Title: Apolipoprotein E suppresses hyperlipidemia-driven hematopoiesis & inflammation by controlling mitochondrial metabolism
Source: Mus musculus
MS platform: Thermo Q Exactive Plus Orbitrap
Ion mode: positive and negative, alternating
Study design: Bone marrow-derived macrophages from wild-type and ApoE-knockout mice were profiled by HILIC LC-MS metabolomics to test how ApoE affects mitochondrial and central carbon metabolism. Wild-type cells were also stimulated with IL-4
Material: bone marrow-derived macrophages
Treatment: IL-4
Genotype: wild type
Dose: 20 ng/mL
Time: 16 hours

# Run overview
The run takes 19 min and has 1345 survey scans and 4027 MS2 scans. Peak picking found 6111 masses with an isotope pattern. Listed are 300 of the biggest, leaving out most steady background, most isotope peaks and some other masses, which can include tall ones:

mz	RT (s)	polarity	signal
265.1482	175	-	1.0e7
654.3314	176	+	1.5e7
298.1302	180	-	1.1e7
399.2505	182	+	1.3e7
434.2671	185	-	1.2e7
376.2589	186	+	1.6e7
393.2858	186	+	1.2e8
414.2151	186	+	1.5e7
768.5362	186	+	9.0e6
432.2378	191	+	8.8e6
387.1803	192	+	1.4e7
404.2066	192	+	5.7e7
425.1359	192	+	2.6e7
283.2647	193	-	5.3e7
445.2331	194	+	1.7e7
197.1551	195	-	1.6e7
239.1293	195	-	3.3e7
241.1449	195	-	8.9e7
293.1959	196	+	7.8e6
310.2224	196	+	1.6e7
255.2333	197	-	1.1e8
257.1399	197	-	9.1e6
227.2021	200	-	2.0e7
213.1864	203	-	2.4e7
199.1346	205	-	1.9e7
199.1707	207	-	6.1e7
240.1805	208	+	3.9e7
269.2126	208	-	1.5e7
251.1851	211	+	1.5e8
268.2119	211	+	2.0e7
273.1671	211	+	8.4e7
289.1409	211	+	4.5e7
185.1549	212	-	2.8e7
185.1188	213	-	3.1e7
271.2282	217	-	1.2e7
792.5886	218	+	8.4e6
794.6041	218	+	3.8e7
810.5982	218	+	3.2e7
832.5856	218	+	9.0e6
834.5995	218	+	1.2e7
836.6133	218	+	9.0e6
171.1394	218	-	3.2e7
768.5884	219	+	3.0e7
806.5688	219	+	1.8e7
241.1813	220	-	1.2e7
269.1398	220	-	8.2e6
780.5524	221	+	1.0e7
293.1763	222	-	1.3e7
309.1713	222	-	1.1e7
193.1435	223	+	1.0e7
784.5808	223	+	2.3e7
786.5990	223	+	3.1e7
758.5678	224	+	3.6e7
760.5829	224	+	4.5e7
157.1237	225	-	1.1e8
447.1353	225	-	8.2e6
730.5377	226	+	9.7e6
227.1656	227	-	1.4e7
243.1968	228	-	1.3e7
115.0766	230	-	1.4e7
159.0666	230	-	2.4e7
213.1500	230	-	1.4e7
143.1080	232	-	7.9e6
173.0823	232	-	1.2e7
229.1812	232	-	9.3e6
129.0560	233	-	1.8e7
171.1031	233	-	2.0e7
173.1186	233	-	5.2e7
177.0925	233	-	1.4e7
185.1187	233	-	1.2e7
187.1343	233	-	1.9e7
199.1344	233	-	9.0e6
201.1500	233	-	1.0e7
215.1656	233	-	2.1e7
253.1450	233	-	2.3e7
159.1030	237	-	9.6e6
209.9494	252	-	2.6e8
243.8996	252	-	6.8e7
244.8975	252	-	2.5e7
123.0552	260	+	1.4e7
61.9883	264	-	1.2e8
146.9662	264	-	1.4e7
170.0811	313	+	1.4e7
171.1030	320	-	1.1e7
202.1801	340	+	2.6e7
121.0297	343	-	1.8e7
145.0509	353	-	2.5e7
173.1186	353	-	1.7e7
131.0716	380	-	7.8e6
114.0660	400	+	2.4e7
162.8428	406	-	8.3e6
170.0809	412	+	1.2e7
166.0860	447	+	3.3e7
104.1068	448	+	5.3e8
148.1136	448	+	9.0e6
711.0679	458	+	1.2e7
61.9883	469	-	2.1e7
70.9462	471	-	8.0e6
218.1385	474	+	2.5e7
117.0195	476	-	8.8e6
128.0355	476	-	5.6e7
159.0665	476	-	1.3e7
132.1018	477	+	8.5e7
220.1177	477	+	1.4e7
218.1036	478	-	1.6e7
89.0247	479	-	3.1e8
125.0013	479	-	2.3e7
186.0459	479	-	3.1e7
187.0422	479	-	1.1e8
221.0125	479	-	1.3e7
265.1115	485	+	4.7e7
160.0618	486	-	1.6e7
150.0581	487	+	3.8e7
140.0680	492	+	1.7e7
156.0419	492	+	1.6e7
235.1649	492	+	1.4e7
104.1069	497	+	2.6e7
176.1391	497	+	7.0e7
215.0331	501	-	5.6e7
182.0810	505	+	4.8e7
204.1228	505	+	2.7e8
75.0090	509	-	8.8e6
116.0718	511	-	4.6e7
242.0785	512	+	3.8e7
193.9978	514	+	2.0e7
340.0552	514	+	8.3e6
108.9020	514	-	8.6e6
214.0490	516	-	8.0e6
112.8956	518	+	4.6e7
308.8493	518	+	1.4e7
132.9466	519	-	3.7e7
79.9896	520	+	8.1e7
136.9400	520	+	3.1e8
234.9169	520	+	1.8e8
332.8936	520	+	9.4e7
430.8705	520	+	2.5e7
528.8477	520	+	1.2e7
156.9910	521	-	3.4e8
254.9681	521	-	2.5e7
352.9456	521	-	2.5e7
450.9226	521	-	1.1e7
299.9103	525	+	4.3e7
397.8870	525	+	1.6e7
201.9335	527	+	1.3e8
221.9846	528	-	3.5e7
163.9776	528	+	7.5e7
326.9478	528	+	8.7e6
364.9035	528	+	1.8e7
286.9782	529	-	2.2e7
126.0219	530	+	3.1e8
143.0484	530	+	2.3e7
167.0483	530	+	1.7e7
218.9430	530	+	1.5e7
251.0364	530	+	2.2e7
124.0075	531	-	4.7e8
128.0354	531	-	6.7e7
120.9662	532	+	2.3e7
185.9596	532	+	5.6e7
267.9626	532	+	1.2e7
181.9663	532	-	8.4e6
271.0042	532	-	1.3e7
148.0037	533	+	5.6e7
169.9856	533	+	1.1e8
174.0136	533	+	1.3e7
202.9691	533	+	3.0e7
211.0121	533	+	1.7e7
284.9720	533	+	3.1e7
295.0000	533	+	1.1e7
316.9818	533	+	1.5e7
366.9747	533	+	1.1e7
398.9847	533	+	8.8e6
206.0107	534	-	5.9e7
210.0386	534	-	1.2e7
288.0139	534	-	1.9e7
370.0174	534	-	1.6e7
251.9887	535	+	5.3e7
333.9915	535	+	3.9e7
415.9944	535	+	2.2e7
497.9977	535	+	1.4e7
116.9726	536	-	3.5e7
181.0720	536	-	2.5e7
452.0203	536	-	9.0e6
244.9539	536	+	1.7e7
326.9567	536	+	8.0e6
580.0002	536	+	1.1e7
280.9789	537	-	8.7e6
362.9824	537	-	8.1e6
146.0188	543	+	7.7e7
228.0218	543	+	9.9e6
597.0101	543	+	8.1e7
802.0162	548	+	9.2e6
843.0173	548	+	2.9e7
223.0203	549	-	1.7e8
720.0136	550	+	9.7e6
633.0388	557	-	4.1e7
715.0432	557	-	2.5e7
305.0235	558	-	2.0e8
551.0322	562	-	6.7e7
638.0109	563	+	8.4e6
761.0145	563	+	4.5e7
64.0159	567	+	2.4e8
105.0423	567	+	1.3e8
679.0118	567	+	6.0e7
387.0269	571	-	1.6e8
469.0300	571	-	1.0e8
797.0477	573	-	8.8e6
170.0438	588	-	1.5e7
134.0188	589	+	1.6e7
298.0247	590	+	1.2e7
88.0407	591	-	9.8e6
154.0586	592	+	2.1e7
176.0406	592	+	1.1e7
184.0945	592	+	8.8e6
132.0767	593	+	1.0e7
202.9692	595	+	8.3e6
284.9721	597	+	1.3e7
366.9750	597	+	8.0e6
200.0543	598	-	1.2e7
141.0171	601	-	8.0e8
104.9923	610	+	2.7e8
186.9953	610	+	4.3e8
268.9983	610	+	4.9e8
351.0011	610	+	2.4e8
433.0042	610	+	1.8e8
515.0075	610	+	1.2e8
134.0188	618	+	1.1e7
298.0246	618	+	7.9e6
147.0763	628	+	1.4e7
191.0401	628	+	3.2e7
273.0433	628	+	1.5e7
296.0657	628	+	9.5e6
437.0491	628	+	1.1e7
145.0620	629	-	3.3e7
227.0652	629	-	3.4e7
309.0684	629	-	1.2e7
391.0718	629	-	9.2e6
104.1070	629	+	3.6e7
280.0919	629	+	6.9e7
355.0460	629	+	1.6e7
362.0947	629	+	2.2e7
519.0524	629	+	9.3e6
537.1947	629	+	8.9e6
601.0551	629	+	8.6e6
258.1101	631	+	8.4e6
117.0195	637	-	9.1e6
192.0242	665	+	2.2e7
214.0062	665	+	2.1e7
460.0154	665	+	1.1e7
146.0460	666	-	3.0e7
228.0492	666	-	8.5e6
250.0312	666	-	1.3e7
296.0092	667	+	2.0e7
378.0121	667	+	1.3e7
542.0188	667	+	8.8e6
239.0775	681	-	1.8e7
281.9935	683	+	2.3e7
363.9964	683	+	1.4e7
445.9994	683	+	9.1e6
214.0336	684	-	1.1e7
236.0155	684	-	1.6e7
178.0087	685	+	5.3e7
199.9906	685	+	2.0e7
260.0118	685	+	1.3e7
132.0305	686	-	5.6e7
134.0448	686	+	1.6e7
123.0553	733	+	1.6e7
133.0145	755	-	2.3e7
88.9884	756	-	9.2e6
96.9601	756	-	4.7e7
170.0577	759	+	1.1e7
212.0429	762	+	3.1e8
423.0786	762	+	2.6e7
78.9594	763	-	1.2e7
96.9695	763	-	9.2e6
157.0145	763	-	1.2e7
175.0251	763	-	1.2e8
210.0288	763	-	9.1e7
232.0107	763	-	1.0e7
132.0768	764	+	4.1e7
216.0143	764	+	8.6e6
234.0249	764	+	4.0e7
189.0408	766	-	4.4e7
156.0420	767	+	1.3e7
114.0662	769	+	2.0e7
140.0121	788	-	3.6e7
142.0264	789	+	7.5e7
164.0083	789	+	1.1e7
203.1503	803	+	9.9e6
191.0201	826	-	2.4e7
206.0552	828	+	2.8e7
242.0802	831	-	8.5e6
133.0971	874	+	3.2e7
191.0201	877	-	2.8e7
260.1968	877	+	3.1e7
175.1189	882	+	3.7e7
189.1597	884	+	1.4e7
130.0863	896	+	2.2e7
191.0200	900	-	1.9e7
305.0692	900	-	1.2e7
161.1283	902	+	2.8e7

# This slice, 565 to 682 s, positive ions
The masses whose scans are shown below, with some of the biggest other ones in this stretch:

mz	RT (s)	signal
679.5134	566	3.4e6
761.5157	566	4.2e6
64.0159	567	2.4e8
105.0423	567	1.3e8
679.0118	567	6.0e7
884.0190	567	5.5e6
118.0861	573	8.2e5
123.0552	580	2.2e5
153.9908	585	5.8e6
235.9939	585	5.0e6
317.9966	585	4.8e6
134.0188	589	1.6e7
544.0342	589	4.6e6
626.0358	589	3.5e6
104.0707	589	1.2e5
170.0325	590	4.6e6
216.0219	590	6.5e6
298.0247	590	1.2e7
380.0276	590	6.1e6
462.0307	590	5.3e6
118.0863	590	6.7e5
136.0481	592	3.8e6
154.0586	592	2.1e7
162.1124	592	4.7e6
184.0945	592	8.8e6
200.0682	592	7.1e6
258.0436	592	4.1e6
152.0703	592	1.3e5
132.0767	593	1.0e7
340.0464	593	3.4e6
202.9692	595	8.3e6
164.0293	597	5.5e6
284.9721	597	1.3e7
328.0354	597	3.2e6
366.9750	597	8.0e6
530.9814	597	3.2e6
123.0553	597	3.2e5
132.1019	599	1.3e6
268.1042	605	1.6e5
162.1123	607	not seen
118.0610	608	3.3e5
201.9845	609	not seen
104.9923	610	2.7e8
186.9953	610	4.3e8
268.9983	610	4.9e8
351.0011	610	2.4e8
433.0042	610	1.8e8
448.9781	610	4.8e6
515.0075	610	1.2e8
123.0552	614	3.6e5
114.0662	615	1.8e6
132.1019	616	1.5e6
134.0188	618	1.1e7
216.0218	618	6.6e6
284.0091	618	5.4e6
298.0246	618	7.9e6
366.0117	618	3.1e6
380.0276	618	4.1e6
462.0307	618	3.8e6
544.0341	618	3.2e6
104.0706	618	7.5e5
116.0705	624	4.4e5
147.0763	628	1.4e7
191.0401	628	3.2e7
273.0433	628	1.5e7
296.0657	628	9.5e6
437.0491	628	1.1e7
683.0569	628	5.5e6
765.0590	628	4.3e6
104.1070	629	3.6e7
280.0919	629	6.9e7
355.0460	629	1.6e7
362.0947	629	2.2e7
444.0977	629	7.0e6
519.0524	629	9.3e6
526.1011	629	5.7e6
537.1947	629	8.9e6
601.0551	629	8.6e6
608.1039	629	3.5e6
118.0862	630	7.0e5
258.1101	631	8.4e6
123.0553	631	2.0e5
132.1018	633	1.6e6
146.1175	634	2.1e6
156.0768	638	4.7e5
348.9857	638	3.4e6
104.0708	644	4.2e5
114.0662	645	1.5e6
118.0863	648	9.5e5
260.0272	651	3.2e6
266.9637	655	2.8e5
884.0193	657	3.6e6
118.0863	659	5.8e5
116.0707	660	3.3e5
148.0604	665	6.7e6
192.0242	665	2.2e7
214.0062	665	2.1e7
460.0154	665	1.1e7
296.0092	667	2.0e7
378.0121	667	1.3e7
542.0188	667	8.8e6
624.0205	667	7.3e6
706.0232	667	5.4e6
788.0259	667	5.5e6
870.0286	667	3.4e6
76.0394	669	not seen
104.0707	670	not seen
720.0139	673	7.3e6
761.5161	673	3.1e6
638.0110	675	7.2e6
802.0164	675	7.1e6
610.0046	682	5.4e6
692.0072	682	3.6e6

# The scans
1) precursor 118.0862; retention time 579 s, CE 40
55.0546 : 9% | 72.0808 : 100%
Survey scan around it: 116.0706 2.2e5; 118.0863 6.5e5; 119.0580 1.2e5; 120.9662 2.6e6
Ion formula C5H12NO2+; adduct and structure open.
Assigned peaks: 55.0546 C4H7+ loss of CH5NO2; 72.0808 C4H10N+ loss of CH2O2

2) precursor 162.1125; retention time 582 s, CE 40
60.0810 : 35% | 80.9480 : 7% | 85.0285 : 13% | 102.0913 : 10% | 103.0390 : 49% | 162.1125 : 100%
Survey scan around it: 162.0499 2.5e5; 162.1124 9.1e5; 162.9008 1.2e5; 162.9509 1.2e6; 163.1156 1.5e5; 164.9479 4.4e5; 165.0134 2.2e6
Ion formula C7H16NO3+; adduct and structure open.
Assigned peaks: 60.0810 C3H10N+ loss of C4H6O3; 85.0285 C4H5O2+; 102.0913 C5H12NO+ loss of C2H4O2; 103.0390 C4H7O3+ loss of C3H9N; 162.1125 precursor

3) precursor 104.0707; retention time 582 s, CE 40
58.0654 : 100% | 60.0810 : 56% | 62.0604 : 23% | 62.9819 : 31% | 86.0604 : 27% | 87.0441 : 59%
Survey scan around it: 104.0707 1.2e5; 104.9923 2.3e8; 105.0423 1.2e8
C4H10NO2+; most likely C4H9NO2 as [M+H]+. No structure assigned.
Assigned peaks: 58.0654 C3H8N+ loss of CH2O2; 60.0810 C3H10N+ loss of CO2; 62.0604 C2H8NO+ loss of C2H2O; 86.0604 C4H8NO+ loss of H2O; 87.0441 C4H7O2+ loss of NH3

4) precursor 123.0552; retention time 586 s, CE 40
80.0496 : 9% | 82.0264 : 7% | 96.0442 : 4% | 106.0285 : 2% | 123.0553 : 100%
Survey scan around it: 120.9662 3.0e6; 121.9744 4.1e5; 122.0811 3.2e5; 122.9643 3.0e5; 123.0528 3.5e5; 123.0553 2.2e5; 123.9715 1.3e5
Ion formula C6H7N2O+; adduct and structure open.
Assigned peaks: 80.0496 C5H6N+ loss of HNCO; 96.0442 C5H6NO+ loss of HCN; 106.0285 C6H4NO+ loss of NH3; 123.0553 precursor

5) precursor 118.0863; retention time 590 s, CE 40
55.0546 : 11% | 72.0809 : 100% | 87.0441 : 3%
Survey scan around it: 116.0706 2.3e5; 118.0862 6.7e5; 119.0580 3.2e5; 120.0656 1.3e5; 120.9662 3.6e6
Ion formula C5H12NO2+; adduct and structure open.
Assigned peaks: 55.0546 C4H7+ loss of CH5NO2; 72.0809 C4H10N+ loss of CH2O2

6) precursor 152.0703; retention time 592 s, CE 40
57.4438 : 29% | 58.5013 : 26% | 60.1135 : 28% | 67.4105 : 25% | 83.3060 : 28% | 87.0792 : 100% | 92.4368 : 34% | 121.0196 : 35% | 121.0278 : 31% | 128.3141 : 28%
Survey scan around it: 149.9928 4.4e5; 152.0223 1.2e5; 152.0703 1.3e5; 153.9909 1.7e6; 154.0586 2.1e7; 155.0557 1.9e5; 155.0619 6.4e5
Ion formula probably C8H10NO2+. Some main peaks are unassigned, so the spectrum may be mixed.

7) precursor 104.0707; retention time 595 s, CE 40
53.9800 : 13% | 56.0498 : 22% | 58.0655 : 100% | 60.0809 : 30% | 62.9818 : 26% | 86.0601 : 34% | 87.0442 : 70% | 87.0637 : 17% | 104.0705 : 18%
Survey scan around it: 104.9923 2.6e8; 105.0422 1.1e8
C4H10NO2+; most likely C4H9NO2 as [M+H]+. No structure assigned.
Assigned peaks: 56.0498 C3H6N+ loss of CH4O2; 58.0655 C3H8N+ loss of CH2O2; 60.0809 C3H10N+ loss of CO2; 86.0601 C4H8NO+ loss of H2O; 87.0442 C4H7O2+ loss of NH3; 104.0705 precursor

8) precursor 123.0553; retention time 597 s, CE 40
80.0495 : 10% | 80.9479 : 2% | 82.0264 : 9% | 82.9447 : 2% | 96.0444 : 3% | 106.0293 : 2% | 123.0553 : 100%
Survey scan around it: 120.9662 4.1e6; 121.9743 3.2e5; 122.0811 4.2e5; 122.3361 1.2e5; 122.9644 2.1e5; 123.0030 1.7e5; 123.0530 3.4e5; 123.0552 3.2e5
Ion formula C6H7N2O+; adduct and structure open.
Assigned peaks: 80.0495 C5H6N+ loss of HNCO; 96.0444 C5H6NO+ loss of HCN; 106.0293 C6H4NO+ loss of NH3; 123.0553 precursor

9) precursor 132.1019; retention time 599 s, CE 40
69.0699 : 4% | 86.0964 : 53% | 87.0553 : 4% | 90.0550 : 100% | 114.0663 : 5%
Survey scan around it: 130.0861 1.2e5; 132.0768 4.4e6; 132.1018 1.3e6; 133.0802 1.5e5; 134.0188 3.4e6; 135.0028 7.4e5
C6H14NO2+; most likely C6H13NO2 as [M+H]+. No structure assigned. Likely class: Carboxylic acids and derivatives.
Assigned peaks: 86.0964 C5H12N+ loss of CH2O2; 90.0550 C3H8NO2+ loss of C3H6

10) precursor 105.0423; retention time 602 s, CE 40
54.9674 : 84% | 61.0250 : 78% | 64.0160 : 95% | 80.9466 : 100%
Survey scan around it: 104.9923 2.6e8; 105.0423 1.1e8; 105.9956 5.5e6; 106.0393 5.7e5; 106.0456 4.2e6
Ion formula probably C4H6N2Na+. Some main peaks are unassigned, so the spectrum may be mixed. The spectrum may be mixed.

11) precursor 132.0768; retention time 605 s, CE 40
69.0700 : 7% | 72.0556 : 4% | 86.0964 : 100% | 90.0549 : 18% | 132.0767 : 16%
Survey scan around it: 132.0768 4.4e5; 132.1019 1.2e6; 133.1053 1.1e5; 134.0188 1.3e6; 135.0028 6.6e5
Ion formula C4H10N3O2+; adduct and structure open. Some main peaks are unassigned, so the spectrum may be mixed. The spectrum may be mixed.

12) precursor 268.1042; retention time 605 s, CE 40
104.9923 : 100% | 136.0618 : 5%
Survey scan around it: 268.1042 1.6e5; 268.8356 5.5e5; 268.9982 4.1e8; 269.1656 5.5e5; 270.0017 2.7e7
Likely Adenosine, Nc1ncnc2c1ncn2C1OC(CO)C(O)C1O or a close isomer (C10H13N5O4, [M+H]+).
Assigned peaks: 136.0618 C5H6N5+ loss of C5H8O4
Candidates for C10H13N5O4 [M+H]+, with the chance of each: Adenosine, Nc1ncnc2c1ncn2C1OC(CO)C(O)C1O, p=0.36; other, p=0.64

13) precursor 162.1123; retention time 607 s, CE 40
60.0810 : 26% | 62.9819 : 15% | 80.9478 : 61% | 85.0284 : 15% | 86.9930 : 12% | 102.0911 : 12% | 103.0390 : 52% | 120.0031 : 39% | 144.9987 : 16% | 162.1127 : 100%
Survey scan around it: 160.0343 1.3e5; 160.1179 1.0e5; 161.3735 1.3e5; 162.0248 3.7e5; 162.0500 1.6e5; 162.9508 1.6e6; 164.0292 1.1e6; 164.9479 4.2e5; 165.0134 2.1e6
Ion formula C7H16NO3+; adduct and structure open.

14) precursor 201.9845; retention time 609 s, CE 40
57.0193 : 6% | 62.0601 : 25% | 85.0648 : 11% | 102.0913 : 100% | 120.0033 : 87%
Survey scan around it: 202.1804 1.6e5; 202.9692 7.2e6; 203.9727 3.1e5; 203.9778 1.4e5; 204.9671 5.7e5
Ion formula probably C3H8NO5S2+. Some main peaks are unassigned, so the spectrum may be mixed.

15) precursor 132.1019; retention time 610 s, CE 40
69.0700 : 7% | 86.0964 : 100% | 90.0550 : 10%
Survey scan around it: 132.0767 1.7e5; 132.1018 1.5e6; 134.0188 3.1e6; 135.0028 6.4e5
[M+H]+ of C6H13NO2; a weak lead is Leucine, CC(C)CC(N)C(=O)O or something close to it.
Assigned peaks: 69.0700 C5H9+ loss of CH5NO2; 86.0964 C5H12N+ loss of CH2O2; 90.0550 C3H8NO2+ loss of C3H6
Candidates for C6H13NO2 [M+H]+, with the chance of each: Leucine, CC(C)CC(N)C(=O)O, p=0.27; Isoleucine, CCC(C)C(N)C(=O)O, p=0.10; other, p=0.63

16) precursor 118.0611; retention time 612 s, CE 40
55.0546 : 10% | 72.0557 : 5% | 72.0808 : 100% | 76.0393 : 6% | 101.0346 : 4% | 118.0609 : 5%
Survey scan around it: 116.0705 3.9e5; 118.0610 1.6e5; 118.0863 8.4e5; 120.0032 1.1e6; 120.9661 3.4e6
C3H8N3O2+; most likely C3H7N3O2 as [M+H]+. No structure assigned. Some main peaks are unassigned, so the spectrum may be mixed. The spectrum may be mixed.

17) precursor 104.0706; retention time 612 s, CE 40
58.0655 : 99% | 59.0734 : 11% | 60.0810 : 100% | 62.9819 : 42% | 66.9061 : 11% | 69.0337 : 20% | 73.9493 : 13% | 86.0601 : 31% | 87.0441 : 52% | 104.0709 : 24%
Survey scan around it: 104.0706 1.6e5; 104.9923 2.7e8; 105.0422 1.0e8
C4H10NO2+; most likely C4H9NO2 as [M+H]+. No structure assigned.
Assigned peaks: 58.0655 C3H8N+ loss of CH2O2; 60.0810 C3H10N+ loss of CO2; 69.0337 C4H5O+ loss of H2O + NH3; 86.0601 C4H8NO+ loss of H2O; 87.0441 C4H7O2+ loss of NH3; 104.0709 precursor

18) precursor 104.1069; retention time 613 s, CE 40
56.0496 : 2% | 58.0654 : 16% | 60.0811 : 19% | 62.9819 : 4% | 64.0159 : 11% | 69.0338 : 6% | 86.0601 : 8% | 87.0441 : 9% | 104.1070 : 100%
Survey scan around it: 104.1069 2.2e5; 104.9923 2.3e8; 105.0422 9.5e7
Tentatively Choline, C[N+](C)(C)CCO (C5H14NO, [M]+).

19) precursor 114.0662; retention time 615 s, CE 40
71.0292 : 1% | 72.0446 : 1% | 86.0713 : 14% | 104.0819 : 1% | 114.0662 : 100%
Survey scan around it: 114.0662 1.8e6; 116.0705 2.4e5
Likely Creatinine, CN1CC(=O)NC1=N or a close isomer (C4H7N3O, [M+H]+).
Assigned peaks: 72.0446 C3H6NO+ loss of CH2N2; 86.0713 C3H8N3+ loss of CO; 114.0662 precursor
Candidates, with the chance of each: Creatinine, CN1CC(=O)NC1=N as [M+H]+, p=0.36; Creatine, CN(CC(=O)O)C(=N)N as [M+H-H2O]+, p=0.05; other, p=0.59

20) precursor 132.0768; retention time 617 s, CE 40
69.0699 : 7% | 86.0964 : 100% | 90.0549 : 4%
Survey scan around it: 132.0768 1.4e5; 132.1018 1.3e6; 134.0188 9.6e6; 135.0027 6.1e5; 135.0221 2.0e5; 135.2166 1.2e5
Ion formula C4H10N3O2+; adduct and structure open. Some main peaks are unassigned, so the spectrum may be mixed. The spectrum may be mixed.

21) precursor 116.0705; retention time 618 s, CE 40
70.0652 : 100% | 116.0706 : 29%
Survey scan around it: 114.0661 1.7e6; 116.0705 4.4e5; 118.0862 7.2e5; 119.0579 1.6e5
C5H10NO2+; most likely C5H9NO2 as [M+H]+. No structure assigned.
Assigned peaks: 70.0652 C4H8N+ loss of CH2O2; 116.0706 precursor
Candidates for C5H9NO2 [M+H]+, with the chance of each: Proline, O=C(O)C1CCCN1, p=0.37; 2-(prop-1-enylamino)acetic acid, CC=CNCC(=O)O, p=0.07; other, p=0.56

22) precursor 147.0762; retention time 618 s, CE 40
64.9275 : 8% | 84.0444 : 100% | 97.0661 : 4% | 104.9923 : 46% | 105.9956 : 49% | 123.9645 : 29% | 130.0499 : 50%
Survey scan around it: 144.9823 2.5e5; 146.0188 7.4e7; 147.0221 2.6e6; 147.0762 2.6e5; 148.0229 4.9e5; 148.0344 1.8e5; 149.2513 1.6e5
Likely Glutamine, NC(=O)CCC(N)C(=O)O (C5H10N2O3, [M+H]+). The spectrum may be mixed.
Assigned peaks: 84.0444 C4H6NO+ loss of CH5NO2; 130.0499 C5H8NO3+ loss of NH3
Candidates for C5H10N2O3 [M+H]+, with the chance of each: Glutamine, NC(=O)CCC(N)C(=O)O, p=0.85; [(1R)-1,4-diamino-4-oxobutyl] formate, NC(=O)CCC(N)OC=O, p=0.03; other, p=0.12

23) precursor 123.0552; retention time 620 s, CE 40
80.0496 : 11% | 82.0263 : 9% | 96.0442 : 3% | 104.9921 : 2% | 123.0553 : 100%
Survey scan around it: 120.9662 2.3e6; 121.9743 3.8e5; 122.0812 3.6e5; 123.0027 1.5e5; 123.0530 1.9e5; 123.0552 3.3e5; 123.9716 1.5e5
Ion formula C6H7N2O+; adduct and structure open.
Assigned peaks: 80.0496 C5H6N+ loss of HNCO; 96.0442 C5H6NO+ loss of HCN; 123.0553 precursor

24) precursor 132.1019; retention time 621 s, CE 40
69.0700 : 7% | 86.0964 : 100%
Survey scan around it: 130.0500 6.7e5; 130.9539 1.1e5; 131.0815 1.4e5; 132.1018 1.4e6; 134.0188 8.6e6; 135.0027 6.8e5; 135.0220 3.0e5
[M+H]+ of C6H13NO2; a weak lead is Leucine, CC(C)CC(N)C(=O)O or something close to it. Likely class: Carboxylic acids and derivatives.
Assigned peaks: 69.0700 C5H9+ loss of CH5NO2; 86.0964 C5H12N+ loss of CH2O2
Candidates for C6H13NO2 [M+H]+, with the chance of each: Leucine, CC(C)CC(N)C(=O)O, p=0.27; Isoleucine, CCC(C)C(N)C(=O)O, p=0.10; other, p=0.63

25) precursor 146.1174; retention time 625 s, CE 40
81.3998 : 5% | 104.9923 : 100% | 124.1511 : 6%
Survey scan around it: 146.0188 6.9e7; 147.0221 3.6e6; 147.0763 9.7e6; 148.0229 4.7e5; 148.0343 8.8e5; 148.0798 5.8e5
Ion formula C7H16NO2+; adduct and structure open. A better scan would help confirm this. Some main peaks are unassigned, so the spectrum may be mixed. The spectrum may be mixed.

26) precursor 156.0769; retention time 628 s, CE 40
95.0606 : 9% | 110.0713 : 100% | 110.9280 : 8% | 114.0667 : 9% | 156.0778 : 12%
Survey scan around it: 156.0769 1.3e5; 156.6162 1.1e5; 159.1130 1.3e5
C6H10N3O2+; most likely C6H9N3O2 as [M+H]+. No structure assigned.
Assigned peaks: 95.0606 C5H7N2+ loss of CH3NO2; 110.0713 C5H8N3+ loss of CH2O2; 114.0667 C4H8N3O+ loss of C2H2O; 156.0778 precursor

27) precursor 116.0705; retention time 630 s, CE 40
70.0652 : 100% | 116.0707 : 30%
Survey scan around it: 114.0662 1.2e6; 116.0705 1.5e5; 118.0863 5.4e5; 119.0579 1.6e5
Ion formula C5H10NO2+; adduct and structure open.
Assigned peaks: 70.0652 C4H8N+ loss of CH2O2; 116.0707 precursor
Candidates for C5H9NO2 [M+H]+, with the chance of each: 1-methylazetidine-2-carboxylic acid, CN1CCC1C(=O)O, p=0.35; Proline, O=C(O)C1CCCN1, p=0.12; 2-amino-3-methylbut-3-enoic acid, C=C(C)C(N)C(=O)O, p=0.06; other, p=0.47

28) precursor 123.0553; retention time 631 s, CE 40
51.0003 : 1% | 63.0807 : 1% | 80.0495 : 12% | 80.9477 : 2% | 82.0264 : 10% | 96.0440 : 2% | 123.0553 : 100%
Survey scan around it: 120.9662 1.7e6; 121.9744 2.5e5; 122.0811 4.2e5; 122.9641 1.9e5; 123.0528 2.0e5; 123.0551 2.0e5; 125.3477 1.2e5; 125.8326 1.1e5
Ion formula C6H7N2O+; adduct and structure open. The spectrum may be mixed.

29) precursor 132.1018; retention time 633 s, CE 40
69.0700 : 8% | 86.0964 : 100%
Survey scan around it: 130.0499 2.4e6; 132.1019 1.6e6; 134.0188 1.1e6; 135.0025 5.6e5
[M+H]+ of C6H13NO2; a weak lead is Isoleucine, CCC(C)C(N)C(=O)O or something close to it.
Assigned peaks: 69.0700 C5H9+ loss of CH5NO2; 86.0964 C5H12N+ loss of CH2O2
Candidates for C6H13NO2 [M+H]+, with the chance of each: Isoleucine, CCC(C)C(N)C(=O)O, p=0.26; Leucine, CC(C)CC(N)C(=O)O, p=0.09; Norleucine, CCCCC(N)C(=O)O, p=0.03; other, p=0.62

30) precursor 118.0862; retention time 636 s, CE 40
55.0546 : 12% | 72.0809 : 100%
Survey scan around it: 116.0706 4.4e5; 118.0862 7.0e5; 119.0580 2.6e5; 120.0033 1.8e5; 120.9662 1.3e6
Ion formula C5H12NO2+; adduct and structure open.
Assigned peaks: 55.0546 C4H7+ loss of CH5NO2; 72.0809 C4H10N+ loss of CH2O2

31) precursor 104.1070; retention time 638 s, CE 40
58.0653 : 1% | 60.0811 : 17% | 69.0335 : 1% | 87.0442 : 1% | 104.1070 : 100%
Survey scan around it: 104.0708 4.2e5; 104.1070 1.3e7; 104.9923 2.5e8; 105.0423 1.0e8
[M]+ of C5H14NO; a weak lead is Choline, C[N+](C)(C)CCO or something close to it.
Assigned peaks: 58.0653 C3H8N+ loss of C2H6O; 60.0811 C3H10N+ loss of C2H4O; 104.1070 precursor
Candidates for C5H14NO [M]+, with the chance of each: Choline, C[N+](C)(C)CCO, p=0.46; other, p=0.54

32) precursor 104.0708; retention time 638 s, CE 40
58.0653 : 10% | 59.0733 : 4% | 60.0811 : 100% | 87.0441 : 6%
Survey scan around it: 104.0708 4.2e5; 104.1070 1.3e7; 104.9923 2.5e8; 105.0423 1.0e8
C4H10NO2+; most likely C4H9NO2 as [M+H]+. No structure assigned. The spectrum may be mixed.
Assigned peaks: 58.0653 C3H8N+ loss of CH2O2; 60.0811 C3H10N+ loss of CO2; 87.0441 C4H7O2+ loss of NH3

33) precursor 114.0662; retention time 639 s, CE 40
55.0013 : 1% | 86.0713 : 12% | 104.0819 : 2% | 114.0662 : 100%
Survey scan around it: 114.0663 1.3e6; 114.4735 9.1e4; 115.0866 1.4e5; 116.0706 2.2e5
C4H8N3O+; most likely C4H7N3O as [M+H]+. No structure assigned.
Assigned peaks: 86.0713 C3H8N3+ loss of CO; 114.0662 precursor
Candidates for C4H7N3O [M+H]+, with the chance of each: Creatinine, CN1CC(=O)NC1=N, p=0.11; other, p=0.89

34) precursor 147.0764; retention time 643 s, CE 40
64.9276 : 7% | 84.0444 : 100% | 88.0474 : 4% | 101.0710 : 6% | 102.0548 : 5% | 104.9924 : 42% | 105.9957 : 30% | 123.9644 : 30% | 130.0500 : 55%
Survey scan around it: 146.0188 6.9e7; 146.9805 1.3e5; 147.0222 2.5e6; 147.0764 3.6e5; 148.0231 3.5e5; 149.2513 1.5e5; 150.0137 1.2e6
Tentatively Glutamine, NC(=O)CCC(N)C(=O)O (C5H10N2O3, [M+H]+). A better scan would help confirm this. The spectrum may be mixed.
Assigned peaks: 84.0444 C4H6NO+ loss of CH5NO2; 101.0710 C4H9N2O+ loss of CH2O2; 102.0548 C4H8NO2+ loss of CH3NO; 130.0500 C5H8NO3+ loss of NH3
Candidates for C5H10N2O3 [M+H]+, with the chance of each: Glutamine, NC(=O)CCC(N)C(=O)O, p=0.63; other, p=0.37

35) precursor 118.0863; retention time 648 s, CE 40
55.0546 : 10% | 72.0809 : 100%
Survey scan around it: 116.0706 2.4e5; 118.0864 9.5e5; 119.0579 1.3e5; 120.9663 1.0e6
Ion formula C5H12NO2+; adduct and structure open. Likely class: Carboxylic acids and derivatives.
Assigned peaks: 55.0546 C4H7+ loss of CH5NO2; 72.0809 C4H10N+ loss of CH2O2

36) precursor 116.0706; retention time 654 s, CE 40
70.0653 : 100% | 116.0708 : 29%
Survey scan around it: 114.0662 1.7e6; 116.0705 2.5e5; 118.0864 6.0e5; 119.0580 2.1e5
Ion formula C5H10NO2+; adduct and structure open.
Assigned peaks: 70.0653 C4H8N+ loss of CH2O2; 116.0708 precursor
Candidates for C5H9NO2 [M+H]+, with the chance of each: 1-methylazetidine-2-carboxylic acid, CN1CCC1C(=O)O, p=0.35; Proline, O=C(O)C1CCCN1, p=0.12; 2-amino-3-methylbut-3-enoic acid, C=C(C)C(N)C(=O)O, p=0.04; other, p=0.49

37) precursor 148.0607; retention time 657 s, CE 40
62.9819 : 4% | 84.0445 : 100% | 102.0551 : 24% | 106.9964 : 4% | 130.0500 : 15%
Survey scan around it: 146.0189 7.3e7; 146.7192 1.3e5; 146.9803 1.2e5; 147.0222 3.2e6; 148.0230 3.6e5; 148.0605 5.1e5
glutamic acid, C5H9NO4, [M+H]+, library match (level 2). SMILES NC(CCC(=O)O)C(=O)O.
Assigned peaks: 84.0445 C4H6NO+ loss of CH2O2 + H2O; 102.0551 C4H8NO2+ loss of CH2O2; 130.0500 C5H8NO3+ loss of H2O

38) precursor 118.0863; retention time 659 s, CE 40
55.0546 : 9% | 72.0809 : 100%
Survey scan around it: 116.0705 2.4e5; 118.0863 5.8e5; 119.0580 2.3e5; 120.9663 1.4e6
Ion formula C5H12NO2+; adduct and structure open.
Assigned peaks: 55.0546 C4H7+ loss of CH5NO2; 72.0809 C4H10N+ loss of CH2O2

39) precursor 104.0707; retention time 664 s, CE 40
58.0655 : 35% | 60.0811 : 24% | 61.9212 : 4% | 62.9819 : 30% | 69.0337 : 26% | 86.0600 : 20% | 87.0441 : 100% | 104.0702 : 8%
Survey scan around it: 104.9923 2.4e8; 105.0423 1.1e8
Ion formula C4H10NO2+; adduct and structure open.
Assigned peaks: 58.0655 C3H8N+ loss of CH2O2; 60.0811 C3H10N+ loss of CO2; 69.0337 C4H5O+ loss of H2O + NH3; 86.0600 C4H8NO+ loss of H2O; 87.0441 C4H7O2+ loss of NH3; 104.0702 precursor
Candidates, with the chance of each: gamma-Butyrolactone, O=C1CCCO1 as [M+NH4]+, p=0.23; 3-Aminobutanoic acid, CC(N)CC(=O)O as [M+H]+, p=0.09; gamma-Aminobutyric acid, NCCCC(=O)O as [M+H]+, p=0.08; 3-aminoisobutanoic acid, CC(CN)C(=O)O as [M+H]+, p=0.04; other, p=0.56

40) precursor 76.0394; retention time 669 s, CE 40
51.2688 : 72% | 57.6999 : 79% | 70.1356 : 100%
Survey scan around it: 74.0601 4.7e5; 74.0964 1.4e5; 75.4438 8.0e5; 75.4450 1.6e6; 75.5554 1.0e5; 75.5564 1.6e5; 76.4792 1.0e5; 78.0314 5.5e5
Ion formula probably C2H6NO2+. A better scan would help confirm this. Some main peaks are unassigned, so the spectrum may be mixed.

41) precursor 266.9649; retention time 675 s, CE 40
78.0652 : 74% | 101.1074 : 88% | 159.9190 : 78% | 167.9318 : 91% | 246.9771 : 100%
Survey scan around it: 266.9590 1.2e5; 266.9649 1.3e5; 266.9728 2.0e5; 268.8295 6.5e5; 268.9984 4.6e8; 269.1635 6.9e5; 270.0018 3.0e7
Reads as inorganic or metal-containing ion. The spectrum may be mixed.

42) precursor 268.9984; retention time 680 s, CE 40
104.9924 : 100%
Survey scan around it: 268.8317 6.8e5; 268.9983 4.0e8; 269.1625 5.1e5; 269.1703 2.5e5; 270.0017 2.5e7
Reads as salt cluster ion (C6H9O6Na4+). A better scan would help confirm this.

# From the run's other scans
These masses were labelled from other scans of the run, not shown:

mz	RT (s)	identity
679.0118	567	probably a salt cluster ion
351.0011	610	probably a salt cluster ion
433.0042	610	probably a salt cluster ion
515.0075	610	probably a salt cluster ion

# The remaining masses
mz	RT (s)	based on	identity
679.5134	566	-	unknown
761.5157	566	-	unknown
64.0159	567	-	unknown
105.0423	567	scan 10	tentatively C4H6N2Na+ (the spectrum may be mixed)
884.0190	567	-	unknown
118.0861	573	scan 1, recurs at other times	C5H12NO2+ (perhaps background, or a peak's tail)
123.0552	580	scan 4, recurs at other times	C6H7N2O+ (perhaps background, or a peak's tail)
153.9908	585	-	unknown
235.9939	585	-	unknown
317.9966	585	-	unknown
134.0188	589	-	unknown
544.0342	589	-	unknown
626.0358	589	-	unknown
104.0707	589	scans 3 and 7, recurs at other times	probably C4H9NO2 [M+H]+ (perhaps background, or a peak's tail)
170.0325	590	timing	probably [M+K]+ of the molecule that gives 132.0767 (C4H9N3O2)
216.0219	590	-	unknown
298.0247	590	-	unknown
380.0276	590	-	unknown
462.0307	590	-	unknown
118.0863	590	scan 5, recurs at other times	C5H12NO2+ (perhaps background, or a peak's tail)
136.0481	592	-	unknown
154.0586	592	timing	probably [M+Na]+ of the molecule that gives 132.0767 (C4H9N3O2)
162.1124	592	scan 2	C7H16NO3+, which with 184.0945 and 200.0682 fits [M+H]+ of C7H15NO3
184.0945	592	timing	probably [M+Na]+ of the molecule that gives 162.1124 (C7H15NO3)
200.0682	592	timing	probably [M+K]+ of the molecule that gives 162.1124 (C7H15NO3)
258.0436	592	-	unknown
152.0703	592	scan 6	tentatively C8H10NO2+ (the spectrum may be mixed)
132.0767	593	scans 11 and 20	probably C4H10N3O2+ (the spectrum may be mixed), which with 154.0586 and 170.0325 fits [M+H]+ of C4H9N3O2
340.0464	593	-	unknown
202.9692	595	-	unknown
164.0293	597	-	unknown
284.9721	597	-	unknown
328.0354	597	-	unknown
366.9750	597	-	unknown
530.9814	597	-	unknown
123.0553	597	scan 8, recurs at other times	C6H7N2O+ (perhaps background, or a peak's tail)
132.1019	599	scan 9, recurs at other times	probably C6H13NO2 [M+H]+ (perhaps background, or a peak's tail)
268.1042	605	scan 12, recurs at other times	likely Adenosine or an isomer, C10H13N5O4 [M+H]+ (perhaps background, or a peak's tail)
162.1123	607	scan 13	probably C7H16NO3+ (not in the survey scan, so doubtful)
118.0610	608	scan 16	probably C3H7N3O2 [M+H]+ (the spectrum may be mixed)
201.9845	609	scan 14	tentatively C3H8NO5S2+ (the spectrum may be mixed) (not in the survey scan, so doubtful)
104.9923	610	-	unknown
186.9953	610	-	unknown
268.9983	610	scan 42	probably a salt cluster ion
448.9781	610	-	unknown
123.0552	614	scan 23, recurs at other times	C6H7N2O+ (perhaps background, or a peak's tail)
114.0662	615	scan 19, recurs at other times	likely Creatinine or an isomer, C4H7N3O [M+H]+ (perhaps background, or a peak's tail)
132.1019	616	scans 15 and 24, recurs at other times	tentatively Leucine or an isomer, C6H13NO2 [M+H]+ (perhaps background, or a peak's tail)
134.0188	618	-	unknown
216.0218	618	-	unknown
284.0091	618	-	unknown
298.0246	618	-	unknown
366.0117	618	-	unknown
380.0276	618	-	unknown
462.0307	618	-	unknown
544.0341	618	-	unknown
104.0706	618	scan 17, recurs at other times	probably C4H9NO2 [M+H]+ (perhaps background, or a peak's tail)
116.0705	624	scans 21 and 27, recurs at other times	probably C5H9NO2 [M+H]+ (perhaps background, or a peak's tail)
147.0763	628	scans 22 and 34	likely Glutamine, C5H10N2O3 [M+H]+ (the spectrum may be mixed)
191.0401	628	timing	probably [M+2Na-H]+ of the molecule that gives 147.0763 (likely Glutamine)
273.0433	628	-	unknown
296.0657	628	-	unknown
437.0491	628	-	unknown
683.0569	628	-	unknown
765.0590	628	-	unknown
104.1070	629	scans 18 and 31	tentatively Choline, C5H14NO [M]+
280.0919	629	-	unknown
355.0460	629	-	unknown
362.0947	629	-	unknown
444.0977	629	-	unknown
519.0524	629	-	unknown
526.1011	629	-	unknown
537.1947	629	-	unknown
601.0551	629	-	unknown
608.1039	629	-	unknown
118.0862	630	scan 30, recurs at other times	C5H12NO2+ (perhaps background, or a peak's tail)
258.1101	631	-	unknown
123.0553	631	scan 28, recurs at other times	probably C6H7N2O+ (the spectrum may be mixed) (perhaps background, or a peak's tail)
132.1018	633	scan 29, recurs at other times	tentatively Isoleucine or an isomer, C6H13NO2 [M+H]+ (perhaps background, or a peak's tail)
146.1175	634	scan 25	probably C7H16NO2+ (the spectrum may be mixed)
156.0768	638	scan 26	probably C6H9N3O2 [M+H]+
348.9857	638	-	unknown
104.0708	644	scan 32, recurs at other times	probably C4H9NO2 [M+H]+ (the spectrum may be mixed) (perhaps background, or a peak's tail)
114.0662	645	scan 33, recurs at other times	probably C4H7N3O [M+H]+ (perhaps background, or a peak's tail)
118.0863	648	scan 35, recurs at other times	C5H12NO2+ (perhaps background, or a peak's tail)
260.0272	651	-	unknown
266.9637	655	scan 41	probably an inorganic or metal-containing ion
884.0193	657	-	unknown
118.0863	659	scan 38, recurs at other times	C5H12NO2+ (perhaps background, or a peak's tail)
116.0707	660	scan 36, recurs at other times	C5H10NO2+ (perhaps background, or a peak's tail)
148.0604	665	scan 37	putatively glutamic acid, C5H9NO4 [M+H]+
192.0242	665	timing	probably [M+2Na-H]+ of the molecule that gives 148.0604 (putatively glutamic acid)
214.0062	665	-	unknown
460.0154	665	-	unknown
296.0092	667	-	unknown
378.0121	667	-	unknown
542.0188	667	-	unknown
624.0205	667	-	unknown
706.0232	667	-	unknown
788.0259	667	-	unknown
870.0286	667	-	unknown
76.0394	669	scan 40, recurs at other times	tentatively C2H6NO2+ (the spectrum may be mixed) (not in the survey scan, so doubtful) (perhaps background, or a peak's tail)
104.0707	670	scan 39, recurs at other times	C4H10NO2+ (not in the survey scan, so doubtful) (perhaps background, or a peak's tail)
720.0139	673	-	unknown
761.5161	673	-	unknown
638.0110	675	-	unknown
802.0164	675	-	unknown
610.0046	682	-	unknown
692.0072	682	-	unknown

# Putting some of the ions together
- At 592 s, 3 masses probably come from one molecule, C7H15NO3: 162.1124 [M+H]+, 184.0945 [M+Na]+ and 200.0682 [M+K]+.
- At 593 s, 3 masses probably come from one molecule, C4H9N3O2: 132.0767 [M+H]+, 154.0586 [M+Na]+ and 170.0325 [M+K]+.
- At 628 s, 2 masses probably come from one molecule, likely Glutamine (C5H10N2O3): 147.0763 [M+H]+ and 191.0401 [M+2Na-H]+.
- At 665 s, 2 masses probably come from one molecule, putatively glutamic acid (C5H9NO4): 148.0604 [M+H]+ and 192.0242 [M+2Na-H]+.